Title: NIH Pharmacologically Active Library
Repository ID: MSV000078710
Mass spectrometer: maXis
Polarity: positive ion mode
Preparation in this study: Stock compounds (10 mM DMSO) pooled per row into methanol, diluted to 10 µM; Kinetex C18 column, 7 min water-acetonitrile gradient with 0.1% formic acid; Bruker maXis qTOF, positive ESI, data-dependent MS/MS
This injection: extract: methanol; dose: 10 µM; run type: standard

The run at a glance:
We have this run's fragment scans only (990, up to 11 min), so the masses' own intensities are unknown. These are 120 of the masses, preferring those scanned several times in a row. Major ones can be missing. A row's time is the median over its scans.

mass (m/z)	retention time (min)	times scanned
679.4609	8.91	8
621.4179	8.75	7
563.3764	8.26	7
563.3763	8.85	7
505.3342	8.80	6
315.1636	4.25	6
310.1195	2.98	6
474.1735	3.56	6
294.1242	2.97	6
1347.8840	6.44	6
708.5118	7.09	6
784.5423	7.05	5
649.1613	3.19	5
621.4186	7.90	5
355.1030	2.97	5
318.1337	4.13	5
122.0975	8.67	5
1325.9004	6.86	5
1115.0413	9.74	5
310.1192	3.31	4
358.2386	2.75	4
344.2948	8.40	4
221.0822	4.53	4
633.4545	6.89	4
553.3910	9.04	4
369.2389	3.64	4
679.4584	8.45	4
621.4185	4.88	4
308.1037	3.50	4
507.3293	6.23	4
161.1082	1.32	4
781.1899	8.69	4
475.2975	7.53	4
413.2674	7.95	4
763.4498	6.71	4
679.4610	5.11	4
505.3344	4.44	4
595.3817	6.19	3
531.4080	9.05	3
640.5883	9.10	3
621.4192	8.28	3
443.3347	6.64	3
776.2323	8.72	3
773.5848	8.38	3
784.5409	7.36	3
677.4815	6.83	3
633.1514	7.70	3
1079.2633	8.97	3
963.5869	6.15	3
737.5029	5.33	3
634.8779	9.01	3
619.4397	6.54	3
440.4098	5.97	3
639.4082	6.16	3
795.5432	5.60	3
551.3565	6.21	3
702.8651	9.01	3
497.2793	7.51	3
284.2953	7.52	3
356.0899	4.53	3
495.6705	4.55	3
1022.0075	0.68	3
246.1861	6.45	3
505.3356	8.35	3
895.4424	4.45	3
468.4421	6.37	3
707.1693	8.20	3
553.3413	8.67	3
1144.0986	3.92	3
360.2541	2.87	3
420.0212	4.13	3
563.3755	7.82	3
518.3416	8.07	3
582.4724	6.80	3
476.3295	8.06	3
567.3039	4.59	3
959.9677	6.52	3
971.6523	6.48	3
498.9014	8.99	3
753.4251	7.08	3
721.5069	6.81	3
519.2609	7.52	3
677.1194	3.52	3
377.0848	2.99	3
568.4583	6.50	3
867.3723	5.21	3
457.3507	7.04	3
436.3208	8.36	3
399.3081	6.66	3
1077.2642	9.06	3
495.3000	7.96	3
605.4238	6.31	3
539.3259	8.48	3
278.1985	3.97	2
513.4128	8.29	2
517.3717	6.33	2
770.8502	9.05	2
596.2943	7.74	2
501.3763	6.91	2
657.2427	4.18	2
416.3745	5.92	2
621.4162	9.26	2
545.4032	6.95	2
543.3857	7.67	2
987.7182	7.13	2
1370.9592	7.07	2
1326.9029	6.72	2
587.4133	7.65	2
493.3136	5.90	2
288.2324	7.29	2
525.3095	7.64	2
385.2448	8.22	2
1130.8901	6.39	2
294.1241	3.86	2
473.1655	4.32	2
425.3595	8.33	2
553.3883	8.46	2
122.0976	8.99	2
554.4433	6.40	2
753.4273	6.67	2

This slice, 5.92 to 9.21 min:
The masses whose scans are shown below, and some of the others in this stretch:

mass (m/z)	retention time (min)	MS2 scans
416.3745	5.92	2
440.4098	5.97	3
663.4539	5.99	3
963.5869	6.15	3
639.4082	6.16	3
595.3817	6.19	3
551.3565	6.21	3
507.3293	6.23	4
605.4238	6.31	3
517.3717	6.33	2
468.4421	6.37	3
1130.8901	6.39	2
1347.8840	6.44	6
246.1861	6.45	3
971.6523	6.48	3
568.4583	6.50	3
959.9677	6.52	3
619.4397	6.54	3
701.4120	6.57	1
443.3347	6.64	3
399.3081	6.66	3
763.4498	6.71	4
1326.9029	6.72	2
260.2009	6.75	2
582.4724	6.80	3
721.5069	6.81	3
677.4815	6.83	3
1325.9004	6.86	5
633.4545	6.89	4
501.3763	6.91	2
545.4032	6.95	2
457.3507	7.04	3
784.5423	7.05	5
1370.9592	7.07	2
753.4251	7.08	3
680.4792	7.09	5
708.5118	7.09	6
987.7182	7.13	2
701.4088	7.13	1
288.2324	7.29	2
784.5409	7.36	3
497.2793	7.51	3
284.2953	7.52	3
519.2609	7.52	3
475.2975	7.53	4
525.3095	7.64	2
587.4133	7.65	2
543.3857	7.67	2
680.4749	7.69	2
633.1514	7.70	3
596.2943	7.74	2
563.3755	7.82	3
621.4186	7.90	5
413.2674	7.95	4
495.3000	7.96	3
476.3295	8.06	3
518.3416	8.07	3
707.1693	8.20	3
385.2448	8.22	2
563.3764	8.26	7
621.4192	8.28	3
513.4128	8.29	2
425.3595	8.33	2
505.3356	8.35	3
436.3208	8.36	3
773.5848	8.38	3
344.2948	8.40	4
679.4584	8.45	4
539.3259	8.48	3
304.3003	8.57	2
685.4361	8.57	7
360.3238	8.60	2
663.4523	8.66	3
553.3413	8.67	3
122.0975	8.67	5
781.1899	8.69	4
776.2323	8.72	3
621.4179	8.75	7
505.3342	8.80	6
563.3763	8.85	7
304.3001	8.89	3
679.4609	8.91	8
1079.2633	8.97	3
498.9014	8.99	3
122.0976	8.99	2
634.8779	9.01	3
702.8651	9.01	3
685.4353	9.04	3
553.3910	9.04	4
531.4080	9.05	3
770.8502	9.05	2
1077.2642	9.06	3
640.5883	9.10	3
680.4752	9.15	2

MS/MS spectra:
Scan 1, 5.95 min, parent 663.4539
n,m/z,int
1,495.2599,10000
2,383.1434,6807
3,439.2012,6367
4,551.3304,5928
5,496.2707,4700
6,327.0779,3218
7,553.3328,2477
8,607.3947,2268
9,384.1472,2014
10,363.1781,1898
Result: Likely Tris(2,4-di-tert-butylphenyl)phosphate, CC(C)(C)c1ccc(OP(=O)(Oc2ccc(C(C)(C)C)cc2C(C)(C)C)Oc2ccc(C(C)(C)C)cc2C(C)(C)C)c(C(C)(C)C)c1 (C42H63O4P, [M+H]+). Confidence 0.80. Likely class: Organic phosphoric acids and derivatives.
Assigned peaks: 607.3947 = C38H56O4P+ loss of C4H8 | 551.3304 = C34H48O4P+ | 495.2599 = C30H40O4P+ | 439.2012 = C26H32O4P+ | 383.1434 = C22H24O4P+
Ranked candidates for C42H63O4P [M+H]+: Tris(2,4-di-tert-butylphenyl)phosphate, CC(C)(C)c1ccc(OP(=O)(Oc2ccc(C(C)(C)C)cc2C(C)(C)C)Oc2ccc(C(C)(C)C)cc2C(C)(C)C)c(C(C)(C)C)c1 (0.80) | none of these (0.20)

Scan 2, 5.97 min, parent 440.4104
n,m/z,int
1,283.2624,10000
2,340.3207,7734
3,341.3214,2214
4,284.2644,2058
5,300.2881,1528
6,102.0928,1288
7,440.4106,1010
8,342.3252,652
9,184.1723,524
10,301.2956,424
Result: Likely formula C27H53NO3 ([M+H]+, ion C27H54NO3+). Confidence 0.94. Likely class: Fatty Acyls.
Assigned peaks: 440.4106 = C27H54NO3+ precursor | 340.3207 = C21H42NO2+ | 300.2881 = C18H38NO2+ | 283.2624 = C18H35O2+ | 102.0928 = C5H12NO+
Ranked candidates for C27H53NO3 [M+H]+: CCCCCCCCCCCCCCCC(=O)OCCN1C(C)(C)CC(O)CC1(C)C (in silico) (0.21) | none of these (0.79)

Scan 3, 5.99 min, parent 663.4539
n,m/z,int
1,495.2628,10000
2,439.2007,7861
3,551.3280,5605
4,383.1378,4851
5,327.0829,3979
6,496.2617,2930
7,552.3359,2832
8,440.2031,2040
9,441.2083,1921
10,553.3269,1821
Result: Ion formula C42H64O4P+; adduct and structure open. Confidence 0.99.
Assigned peaks: 551.3280 = C34H48O4P+ | 495.2628 = C30H40O4P+ | 439.2007 = C26H32O4P+ | 383.1378 = C22H24O4P+
Ranked candidates for C42H63O4P [M+H]+: Tris(2,4-di-tert-butylphenyl)phosphate, CC(C)(C)c1ccc(OP(=O)(Oc2ccc(C(C)(C)C)cc2C(C)(C)C)Oc2ccc(C(C)(C)C)cc2C(C)(C)C)c(C(C)(C)C)c1 (0.19) | none of these (0.81)

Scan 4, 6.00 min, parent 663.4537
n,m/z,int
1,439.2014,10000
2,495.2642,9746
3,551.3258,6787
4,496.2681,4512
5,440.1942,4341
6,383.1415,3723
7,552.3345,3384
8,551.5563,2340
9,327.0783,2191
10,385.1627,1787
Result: Ion formula C42H64O4P+; adduct and structure open. Confidence 0.99.
Assigned peaks: 551.3258 = C34H48O4P+ | 495.2642 = C30H40O4P+ | 439.2014 = C26H32O4P+ | 383.1415 = C22H24O4P+
Ranked candidates for C42H63O4P [M+H]+: Tris(2,4-di-tert-butylphenyl)phosphate, CC(C)(C)c1ccc(OP(=O)(Oc2ccc(C(C)(C)C)cc2C(C)(C)C)Oc2ccc(C(C)(C)C)cc2C(C)(C)C)c(C(C)(C)C)c1 (0.43) | tris(2,5-ditert-butylphenyl) phosphate, CC(C)(C)c1ccc(C(C)(C)C)c(OP(=O)(Oc2cc(C(C)(C)C)ccc2C(C)(C)C)Oc2cc(C(C)(C)C)ccc2C(C)(C)C)c1 (0.03) | none of these (0.54)

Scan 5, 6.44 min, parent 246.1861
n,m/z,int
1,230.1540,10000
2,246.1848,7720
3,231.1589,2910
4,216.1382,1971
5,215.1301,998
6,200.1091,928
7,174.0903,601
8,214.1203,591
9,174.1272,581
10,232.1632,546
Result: Likely formula C16H23NO ([M+H]+, ion C16H24NO+). Confidence 0.91.
Assigned peaks: 246.1848 = C16H24NO+ precursor | 230.1540 = C15H20NO+ loss of CH4 | 216.1382 = C14H18NO+ loss of C2H6 | 174.1272 = C12H16N+ loss of C4H8O | 174.0903 = C11H12NO+ loss of C5H12
Ranked candidates for C16H23NO [M+H]+: 5,7-ditert-butyl-2-methyl-1,3-benzoxazole, Cc1nc2cc(C(C)(C)C)cc(C(C)(C)C)c2o1 (0.33) | 6,8-ditert-butyl-2H-pyrano[2,3-c]pyridine, CC(C)(C)c1cc2c(c(C(C)(C)C)n1)OCC=C2 (0.04) | none of these (0.63)

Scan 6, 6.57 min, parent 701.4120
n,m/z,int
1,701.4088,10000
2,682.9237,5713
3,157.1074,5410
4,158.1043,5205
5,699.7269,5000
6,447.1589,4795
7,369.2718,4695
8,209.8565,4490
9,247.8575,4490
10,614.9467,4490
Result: Best ion formula, uncertain: C42H63KO4P+. This ion alone may not settle the call. Much of the strong signal is not assigned to this ion.

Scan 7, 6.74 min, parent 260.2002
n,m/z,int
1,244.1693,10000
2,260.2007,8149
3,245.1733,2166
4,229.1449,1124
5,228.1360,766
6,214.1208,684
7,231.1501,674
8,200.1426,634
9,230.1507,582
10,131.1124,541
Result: Best ion formula, uncertain: C17H26NO+. Confidence 0.59.
Assigned peaks: 260.2007 = C17H26NO+ precursor | 244.1693 = C16H22NO+ loss of CH4 | 230.1507 = C15H20NO+ loss of C2H6 | 200.1426 = C14H18N+ loss of C3H8O

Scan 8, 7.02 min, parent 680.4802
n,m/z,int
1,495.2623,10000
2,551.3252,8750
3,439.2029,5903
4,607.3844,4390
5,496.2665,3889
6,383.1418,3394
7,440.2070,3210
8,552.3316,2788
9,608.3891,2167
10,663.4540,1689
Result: Ion formula C42H67NO4P+; adduct and structure open. Confidence 0.94. Likely class: Organic phosphoric acids and derivatives.
Assigned peaks: 663.4540 = C42H64O4P+ loss of NH3 | 607.3844 = C38H56O4P+ loss of C4H11N | 551.3252 = C34H48O4P+ | 495.2623 = C30H40O4P+ | 439.2029 = C26H32O4P+ | 383.1418 = C22H24O4P+

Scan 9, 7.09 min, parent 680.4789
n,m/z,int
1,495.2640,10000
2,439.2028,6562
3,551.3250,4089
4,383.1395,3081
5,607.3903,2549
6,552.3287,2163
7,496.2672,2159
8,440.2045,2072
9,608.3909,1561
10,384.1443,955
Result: Ion formula C42H67NO4P+; adduct and structure open. Confidence 0.94. Likely class: Organic phosphoric acids and derivatives.
Assigned peaks: 608.3909 = C37H55NO4P+ loss of C5H12 | 607.3903 = C38H56O4P+ loss of C4H11N | 552.3287 = C33H47NO4P+ | 551.3250 = C34H48O4P+ | 495.2640 = C30H40O4P+ | 439.2028 = C26H32O4P+ | 383.1395 = C22H24O4P+

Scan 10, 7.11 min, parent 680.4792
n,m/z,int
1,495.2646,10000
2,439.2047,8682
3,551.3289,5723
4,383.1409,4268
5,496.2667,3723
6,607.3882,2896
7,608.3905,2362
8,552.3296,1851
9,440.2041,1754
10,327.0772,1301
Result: Ion formula C42H67NO4P+; adduct and structure open. Confidence 0.94. Likely class: Organic phosphoric acids and derivatives.
Assigned peaks: 608.3905 = C37H55NO4P+ loss of C5H12 | 607.3882 = C38H56O4P+ loss of C4H11N | 551.3289 = C34H48O4P+ | 495.2646 = C30H40O4P+ | 439.2047 = C26H32O4P+ | 383.1409 = C22H24O4P+

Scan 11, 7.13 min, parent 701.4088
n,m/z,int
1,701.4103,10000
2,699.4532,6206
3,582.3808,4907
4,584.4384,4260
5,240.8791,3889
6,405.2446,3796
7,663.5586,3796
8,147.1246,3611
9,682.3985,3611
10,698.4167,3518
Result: Best ion formula, uncertain: C42H63KO4P+. This ion alone may not settle the call.

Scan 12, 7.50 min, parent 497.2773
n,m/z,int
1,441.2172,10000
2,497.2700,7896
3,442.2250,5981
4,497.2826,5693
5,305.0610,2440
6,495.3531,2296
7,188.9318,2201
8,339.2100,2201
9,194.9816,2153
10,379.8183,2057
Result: Best ion formula, uncertain: C28H43NaO4P+. This ion alone may not settle the call.

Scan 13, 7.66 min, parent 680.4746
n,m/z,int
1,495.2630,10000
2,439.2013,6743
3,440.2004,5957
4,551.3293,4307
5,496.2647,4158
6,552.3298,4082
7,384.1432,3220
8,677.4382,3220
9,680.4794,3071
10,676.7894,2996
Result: Best ion formula, uncertain: C42H67NO4P+. A better scan would help confirm this. Confidence 0.80.
Assigned peaks: 680.4794 = C42H67NO4P+ precursor | 551.3293 = C34H48O4P+ | 495.2630 = C30H40O4P+ | 440.2004 = C25H31NO4P+ | 439.2013 = C26H32O4P+

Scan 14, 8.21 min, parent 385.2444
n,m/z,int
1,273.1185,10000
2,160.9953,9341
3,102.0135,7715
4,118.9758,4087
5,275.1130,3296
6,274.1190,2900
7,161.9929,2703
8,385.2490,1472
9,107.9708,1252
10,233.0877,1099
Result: Likely formula C19H36N4S2 ([M+H]+, ion C19H37N4S2+). Confidence 0.93.
Assigned peaks: 273.1185 = C11H21N4S2+ | 233.0877 = C8H17N4S2+
Ranked candidates for C19H36N4S2 [M+H]+: 4,6-bis(octylsulfanyl)-1,3,5-triazin-2-amine, CCCCCCCCSc1nc(N)nc(SCCCCCCCC)n1 (0.37) | 6-(dioctylamino)-1H-1,3,5-triazine-2,4-dithione, CCCCCCCCN(CCCCCCCC)c1nc(=S)[nH]c(=S)[nH]1 (0.11) | 6-[bis(2-ethylhexyl)amino]-1H-1,3,5-triazine-2,4-dithione, CCCCC(CC)CN(CC(CC)CCCC)c1nc(=S)[nH]c(=S)[nH]1 (0.08) | CCCCC(CC)CSc1nc(N)nc(SCC(CC)CCCC)n1 (in silico) (0.06) | none of these (0.38)

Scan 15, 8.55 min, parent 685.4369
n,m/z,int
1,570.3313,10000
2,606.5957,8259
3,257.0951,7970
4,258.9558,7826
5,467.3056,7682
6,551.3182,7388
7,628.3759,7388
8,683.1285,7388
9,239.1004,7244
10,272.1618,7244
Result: Best ion formula, uncertain: C42H63NaO4P+. This ion alone may not settle the call.

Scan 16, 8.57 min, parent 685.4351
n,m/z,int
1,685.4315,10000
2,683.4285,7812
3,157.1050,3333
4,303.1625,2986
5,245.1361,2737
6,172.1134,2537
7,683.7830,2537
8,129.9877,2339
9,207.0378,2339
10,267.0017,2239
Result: Best ion formula, uncertain: C42H63NaO4P+. This ion alone may not settle the call.

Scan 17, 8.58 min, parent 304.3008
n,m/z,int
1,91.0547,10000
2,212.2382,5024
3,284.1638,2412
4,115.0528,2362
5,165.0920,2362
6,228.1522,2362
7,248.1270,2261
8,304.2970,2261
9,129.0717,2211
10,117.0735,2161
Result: Best ion formula, uncertain: C21H38N+. Much of the strong signal is not assigned to this ion.

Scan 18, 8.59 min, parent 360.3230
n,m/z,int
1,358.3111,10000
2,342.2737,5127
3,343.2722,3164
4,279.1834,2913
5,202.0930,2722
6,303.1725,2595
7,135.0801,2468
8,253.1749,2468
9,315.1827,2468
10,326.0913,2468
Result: Best ion formula, uncertain: C22H43NNaO+. This ion alone may not settle the call. Much of the strong signal is not assigned to this ion.

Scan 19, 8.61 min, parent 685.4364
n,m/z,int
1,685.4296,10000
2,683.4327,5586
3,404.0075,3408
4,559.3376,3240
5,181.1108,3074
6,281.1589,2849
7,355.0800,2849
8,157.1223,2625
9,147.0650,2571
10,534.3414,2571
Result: Ion formula C42H63NaO4P+; adduct and structure open. This ion alone may not settle the call.

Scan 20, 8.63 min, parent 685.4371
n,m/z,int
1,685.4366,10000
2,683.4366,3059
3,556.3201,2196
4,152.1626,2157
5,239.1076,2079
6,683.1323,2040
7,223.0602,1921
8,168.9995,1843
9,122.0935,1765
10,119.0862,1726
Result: Ion formula C42H63NaO4P+; adduct and structure open. This ion alone may not settle the call. Much of the strong signal is not assigned to this ion.

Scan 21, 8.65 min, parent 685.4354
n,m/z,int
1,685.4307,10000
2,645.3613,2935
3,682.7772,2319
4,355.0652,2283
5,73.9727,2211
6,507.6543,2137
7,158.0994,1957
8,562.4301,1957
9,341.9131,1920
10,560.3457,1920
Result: Ion formula C42H63NaO4P+; adduct and structure open. This ion alone may not settle the call.

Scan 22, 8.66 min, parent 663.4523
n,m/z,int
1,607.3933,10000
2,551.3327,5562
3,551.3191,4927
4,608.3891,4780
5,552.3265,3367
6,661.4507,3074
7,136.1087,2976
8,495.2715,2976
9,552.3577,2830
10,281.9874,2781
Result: Ion formula C42H64O4P+; adduct and structure open. A better scan would help confirm this. Much of the strong signal is not assigned to this ion.

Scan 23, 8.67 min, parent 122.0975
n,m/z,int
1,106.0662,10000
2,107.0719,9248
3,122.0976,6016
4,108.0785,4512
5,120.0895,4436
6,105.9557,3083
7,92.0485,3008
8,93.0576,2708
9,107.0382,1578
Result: [M+H]+ of C8H11N; best candidate, uncertain: N,N-Dimethylaniline, CN(C)c1ccccc1. Confidence 0.54. Likely class: Pyridines and derivatives.
Assigned peaks: 122.0976 = C8H12N+ precursor | 106.0662 = C7H8N+ loss of CH4 | 92.0485 = C6H6N+ loss of C2H6
Ranked candidates for C8H11N [M+H]+: N,N-Dimethylaniline, CN(C)c1ccccc1 (0.54) | 2,4,6-Trimethylpyridine, Cc1cc(C)nc(C)c1 (0.05) | none of these (0.41)

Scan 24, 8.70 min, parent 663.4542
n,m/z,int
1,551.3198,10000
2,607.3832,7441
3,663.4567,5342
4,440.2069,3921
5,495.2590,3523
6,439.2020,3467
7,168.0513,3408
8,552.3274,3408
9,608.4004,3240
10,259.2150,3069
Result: Best ion formula, uncertain: C42H64O4P+. A better scan would help confirm this. Much of the strong signal is not assigned to this ion.

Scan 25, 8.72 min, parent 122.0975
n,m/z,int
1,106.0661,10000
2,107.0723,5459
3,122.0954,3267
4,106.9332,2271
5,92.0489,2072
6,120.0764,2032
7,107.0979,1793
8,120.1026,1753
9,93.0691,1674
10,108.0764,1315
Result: [M+H]+ of C8H11N; best candidate, uncertain: N,N-Dimethylaniline, CN(C)c1ccccc1. Confidence 0.61.
Assigned peaks: 122.0954 = C8H12N+ precursor | 106.0661 = C7H8N+ loss of CH4 | 93.0691 = C7H9+ loss of CH3N | 92.0489 = C6H6N+ loss of C2H6
Ranked candidates for C8H11N [M+H]+: N,N-Dimethylaniline, CN(C)c1ccccc1 (0.61) | 2,4,6-Trimethylpyridine, Cc1cc(C)nc(C)c1 (0.07) | none of these (0.32)

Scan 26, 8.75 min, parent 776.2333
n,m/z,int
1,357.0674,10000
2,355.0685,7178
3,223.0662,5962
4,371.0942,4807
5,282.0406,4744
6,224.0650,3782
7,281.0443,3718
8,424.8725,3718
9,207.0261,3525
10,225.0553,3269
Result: Likely siloxane background ion. A better scan would help confirm this. Confidence 0.93.

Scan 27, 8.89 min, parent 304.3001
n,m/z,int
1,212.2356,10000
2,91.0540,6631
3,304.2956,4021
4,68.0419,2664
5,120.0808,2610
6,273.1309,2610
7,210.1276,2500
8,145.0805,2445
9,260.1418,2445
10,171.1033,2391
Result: Best ion formula, uncertain: C21H38N+. Much of the strong signal is not assigned to this ion.

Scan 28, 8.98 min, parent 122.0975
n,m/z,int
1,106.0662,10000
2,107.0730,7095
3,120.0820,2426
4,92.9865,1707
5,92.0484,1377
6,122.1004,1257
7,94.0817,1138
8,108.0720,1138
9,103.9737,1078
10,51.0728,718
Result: [M+H]+ of C8H11N; best candidate, uncertain: N,N-Dimethylaniline, CN(C)c1ccccc1. Confidence 0.58. Likely class: Pyridines and derivatives.
Assigned peaks: 106.0662 = C7H8N+ loss of CH4 | 92.0484 = C6H6N+ loss of C2H6
Ranked candidates for C8H11N [M+H]+: N,N-Dimethylaniline, CN(C)c1ccccc1 (0.58) | 2,4,6-Trimethylpyridine, Cc1cc(C)nc(C)c1 (0.05) | none of these (0.37)

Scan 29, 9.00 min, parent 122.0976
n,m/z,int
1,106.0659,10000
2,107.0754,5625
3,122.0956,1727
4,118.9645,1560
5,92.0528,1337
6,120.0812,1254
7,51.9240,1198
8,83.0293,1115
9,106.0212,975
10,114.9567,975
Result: Best ion formula, uncertain: C8H12N+. A better scan would help confirm this.

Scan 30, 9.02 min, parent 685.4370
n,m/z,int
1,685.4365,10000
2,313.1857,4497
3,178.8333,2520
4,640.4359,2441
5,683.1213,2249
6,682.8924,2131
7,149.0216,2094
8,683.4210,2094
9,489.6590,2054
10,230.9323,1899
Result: Ion formula C42H63NaO4P+; adduct and structure open. This ion alone may not settle the call.

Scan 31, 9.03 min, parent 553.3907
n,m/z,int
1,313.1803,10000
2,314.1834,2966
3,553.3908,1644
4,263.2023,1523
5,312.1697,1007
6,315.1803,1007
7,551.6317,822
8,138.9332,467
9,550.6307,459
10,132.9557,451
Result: Best ion formula, uncertain: C30H58NaO5S+. Confidence 0.67.
Assigned peaks: 553.3908 = C30H58NaO5S+ precursor | 132.9557 = CH2NaO4S+
Ranked candidates for C30H58O5S [M+Na]+: Didodecyl 3,3'-sulphinylbispropionate, CCCCCCCCCCCCOC(=O)CC[S+]([O-])CCC(=O)OCCCCCCCCCCCC (0.35) | none of these (0.65)

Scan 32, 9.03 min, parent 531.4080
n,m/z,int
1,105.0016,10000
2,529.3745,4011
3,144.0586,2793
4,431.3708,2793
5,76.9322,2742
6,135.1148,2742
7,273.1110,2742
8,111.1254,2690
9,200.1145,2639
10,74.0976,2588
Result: Best ion formula, uncertain: C30H59O5S+. A better scan would help confirm this. Much of the strong signal is not assigned to this ion.

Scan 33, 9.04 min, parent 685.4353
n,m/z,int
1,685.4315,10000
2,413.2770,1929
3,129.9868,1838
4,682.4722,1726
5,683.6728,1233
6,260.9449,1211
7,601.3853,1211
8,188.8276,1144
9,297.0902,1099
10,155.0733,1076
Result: Ion formula C42H63NaO4P+; adduct and structure open. This ion alone may not settle the call.

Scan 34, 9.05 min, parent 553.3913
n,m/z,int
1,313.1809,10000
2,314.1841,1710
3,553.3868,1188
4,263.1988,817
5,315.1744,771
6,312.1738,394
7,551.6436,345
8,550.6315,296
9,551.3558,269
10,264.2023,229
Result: Best ion formula, uncertain: C30H58NaO5S+. Confidence 0.71.
Ranked candidates for C30H58O5S [M+Na]+: Didodecyl 3,3'-sulphinylbispropionate, CCCCCCCCCCCCOC(=O)CC[S+]([O-])CCC(=O)OCCCCCCCCCCCC (0.37) | none of these (0.63)

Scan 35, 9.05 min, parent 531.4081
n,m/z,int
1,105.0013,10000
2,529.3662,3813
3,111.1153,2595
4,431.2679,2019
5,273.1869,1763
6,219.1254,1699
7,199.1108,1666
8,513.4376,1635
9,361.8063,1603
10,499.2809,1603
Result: Best ion formula, uncertain: C30H59O5S+.

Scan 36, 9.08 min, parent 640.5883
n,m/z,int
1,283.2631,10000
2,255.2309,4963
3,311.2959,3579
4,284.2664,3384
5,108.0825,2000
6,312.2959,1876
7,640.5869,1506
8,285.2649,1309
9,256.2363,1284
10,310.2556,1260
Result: Best ion formula, uncertain: C39H78NO5+.

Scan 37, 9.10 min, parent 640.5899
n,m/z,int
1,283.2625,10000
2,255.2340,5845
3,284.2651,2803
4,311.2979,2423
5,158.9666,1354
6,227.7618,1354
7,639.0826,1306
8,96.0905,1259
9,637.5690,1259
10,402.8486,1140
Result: Best ion formula, uncertain: C39H78NO5+.

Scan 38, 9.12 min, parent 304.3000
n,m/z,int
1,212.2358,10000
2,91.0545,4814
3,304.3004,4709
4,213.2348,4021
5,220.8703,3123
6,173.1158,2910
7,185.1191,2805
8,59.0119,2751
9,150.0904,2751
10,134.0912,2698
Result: Tentatively Benzododecinium, CCCCCCCCCCCC[N+](C)(C)Cc1ccccc1 or a related isomer (C21H38N, [M]+). Much of the strong signal is not assigned to this ion.

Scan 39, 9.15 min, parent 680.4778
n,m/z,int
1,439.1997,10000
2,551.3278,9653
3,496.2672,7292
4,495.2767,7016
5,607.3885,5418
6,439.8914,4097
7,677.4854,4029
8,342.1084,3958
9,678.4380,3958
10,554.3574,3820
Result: Best ion formula, uncertain: C42H67NO4P+. This ion alone may not settle the call.

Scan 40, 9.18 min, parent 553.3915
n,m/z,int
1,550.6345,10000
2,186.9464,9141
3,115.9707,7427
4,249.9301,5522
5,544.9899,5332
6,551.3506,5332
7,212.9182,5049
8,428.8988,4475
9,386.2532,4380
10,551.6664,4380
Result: Best ion formula, uncertain: C30H58NaO5S+. A better scan would help confirm this. Much of the strong signal is not assigned to this ion.

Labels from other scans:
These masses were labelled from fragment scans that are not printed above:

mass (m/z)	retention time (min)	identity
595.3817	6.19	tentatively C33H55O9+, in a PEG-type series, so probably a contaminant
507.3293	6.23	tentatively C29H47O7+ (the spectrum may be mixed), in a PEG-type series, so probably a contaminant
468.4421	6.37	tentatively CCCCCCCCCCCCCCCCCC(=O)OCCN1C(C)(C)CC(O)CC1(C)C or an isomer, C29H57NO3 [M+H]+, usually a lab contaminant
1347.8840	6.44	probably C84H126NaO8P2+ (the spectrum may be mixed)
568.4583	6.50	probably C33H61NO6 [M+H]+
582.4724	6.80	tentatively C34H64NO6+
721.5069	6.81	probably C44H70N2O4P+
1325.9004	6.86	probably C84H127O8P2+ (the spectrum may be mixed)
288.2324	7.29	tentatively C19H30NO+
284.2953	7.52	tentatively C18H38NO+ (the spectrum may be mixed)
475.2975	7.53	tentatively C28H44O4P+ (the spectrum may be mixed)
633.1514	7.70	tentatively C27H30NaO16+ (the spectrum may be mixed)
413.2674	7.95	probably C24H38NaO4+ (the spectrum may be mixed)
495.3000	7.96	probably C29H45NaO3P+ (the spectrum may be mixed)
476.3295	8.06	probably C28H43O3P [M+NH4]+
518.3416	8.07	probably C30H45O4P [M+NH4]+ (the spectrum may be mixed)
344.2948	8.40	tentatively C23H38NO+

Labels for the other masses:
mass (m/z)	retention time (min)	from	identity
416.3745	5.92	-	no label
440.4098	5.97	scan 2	probably C27H53NO3 [M+H]+
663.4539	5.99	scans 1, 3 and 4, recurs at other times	likely Tris(2,4-di-tert-butylphenyl)phosphate, C42H63O4P [M+H]+, usually a lab contaminant (perhaps background, or a peak's tail)
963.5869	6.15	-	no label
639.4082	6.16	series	probably a PEG-type polymer or detergent, one of a series 44.026 Da apart in neutral mass
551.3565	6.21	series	probably a PEG-type polymer or detergent, one of a series 44.026 Da apart in neutral mass
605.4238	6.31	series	probably a PEG-type polymer or detergent, one of a series 44.026 Da apart in neutral mass
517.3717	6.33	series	probably a PEG-type polymer or detergent, one of a series 44.026 Da apart in neutral mass
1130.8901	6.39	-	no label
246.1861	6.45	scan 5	probably C16H23NO [M+H]+
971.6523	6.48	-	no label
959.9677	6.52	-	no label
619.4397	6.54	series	probably a PEG-type polymer or detergent, one of a series 44.026 Da apart in neutral mass
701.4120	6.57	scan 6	tentatively C42H63KO4P+ (the spectrum may be mixed)
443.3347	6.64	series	probably a PEG-type polymer or detergent, one of a series 44.026 Da apart in neutral mass
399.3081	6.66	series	probably a PEG-type polymer or detergent, one of a series 44.026 Da apart in neutral mass
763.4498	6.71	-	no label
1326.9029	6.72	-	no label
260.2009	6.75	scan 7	tentatively C17H26NO+
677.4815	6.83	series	probably a PEG-type polymer or detergent, one of a series 44.026 Da apart in neutral mass
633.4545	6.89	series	probably a PEG-type polymer or detergent, one of a series 44.026 Da apart in neutral mass
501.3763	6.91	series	probably a PEG-type polymer or detergent, one of a series 44.026 Da apart in neutral mass
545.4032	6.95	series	probably a PEG-type polymer or detergent, one of a series 44.026 Da apart in neutral mass
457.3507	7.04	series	probably a PEG-type polymer or detergent, one of a series 44.026 Da apart in neutral mass
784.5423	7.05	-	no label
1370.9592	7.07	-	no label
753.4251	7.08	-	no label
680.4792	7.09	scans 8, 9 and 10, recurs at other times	C42H67NO4P+ (perhaps background, or a peak's tail)
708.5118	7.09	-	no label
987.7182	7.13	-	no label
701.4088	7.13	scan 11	tentatively C42H63KO4P+
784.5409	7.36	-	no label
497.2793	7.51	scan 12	tentatively C28H43NaO4P+
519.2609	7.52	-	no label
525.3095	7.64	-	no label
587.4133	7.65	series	probably a PEG-type polymer or detergent, one of a series 44.026 Da apart in neutral mass
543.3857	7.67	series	probably a PEG-type polymer or detergent, one of a series 44.026 Da apart in neutral mass
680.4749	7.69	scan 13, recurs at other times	tentatively C42H67NO4P+ (perhaps background, or a peak's tail)
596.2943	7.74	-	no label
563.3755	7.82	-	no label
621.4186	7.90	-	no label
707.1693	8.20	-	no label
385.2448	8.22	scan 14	probably C19H36N4S2 [M+H]+
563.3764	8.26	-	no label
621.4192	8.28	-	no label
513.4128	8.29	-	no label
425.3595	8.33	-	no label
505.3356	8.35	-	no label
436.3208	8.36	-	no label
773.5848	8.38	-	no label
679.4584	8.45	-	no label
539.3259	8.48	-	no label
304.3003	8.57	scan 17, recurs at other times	tentatively C21H38N+ (the spectrum may be mixed) (perhaps background, or a peak's tail)
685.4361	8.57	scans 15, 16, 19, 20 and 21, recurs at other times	tentatively C42H63NaO4P+ (perhaps background, or a peak's tail)
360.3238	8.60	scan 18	tentatively C22H43NNaO+ (the spectrum may be mixed)
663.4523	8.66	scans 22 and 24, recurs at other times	probably C42H64O4P+ (the spectrum may be mixed) (perhaps background, or a peak's tail)
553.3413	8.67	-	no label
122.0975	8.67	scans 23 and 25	tentatively N,N-Dimethylaniline, C8H11N [M+H]+, usually a lab contaminant
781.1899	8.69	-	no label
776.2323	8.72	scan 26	probably a siloxane background ion
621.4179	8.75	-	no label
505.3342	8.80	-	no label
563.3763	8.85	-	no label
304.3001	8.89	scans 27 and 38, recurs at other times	tentatively Benzododecinium or an isomer, C21H38N [M]+ (the spectrum may be mixed), usually a lab contaminant (perhaps background, or a peak's tail)
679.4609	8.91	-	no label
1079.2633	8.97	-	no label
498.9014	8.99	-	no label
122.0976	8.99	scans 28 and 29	tentatively N,N-Dimethylaniline, C8H11N [M+H]+, usually a lab contaminant
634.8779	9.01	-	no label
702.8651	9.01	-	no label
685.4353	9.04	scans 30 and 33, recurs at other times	probably C42H63NaO4P+ (perhaps background, or a peak's tail)
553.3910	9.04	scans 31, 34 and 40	tentatively C30H58NaO5S+
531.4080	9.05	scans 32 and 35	tentatively C30H59O5S+ (the spectrum may be mixed)
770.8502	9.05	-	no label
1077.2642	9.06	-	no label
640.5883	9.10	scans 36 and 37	tentatively C39H78NO5+
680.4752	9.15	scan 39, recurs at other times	tentatively C42H67NO4P+ (perhaps background, or a peak's tail)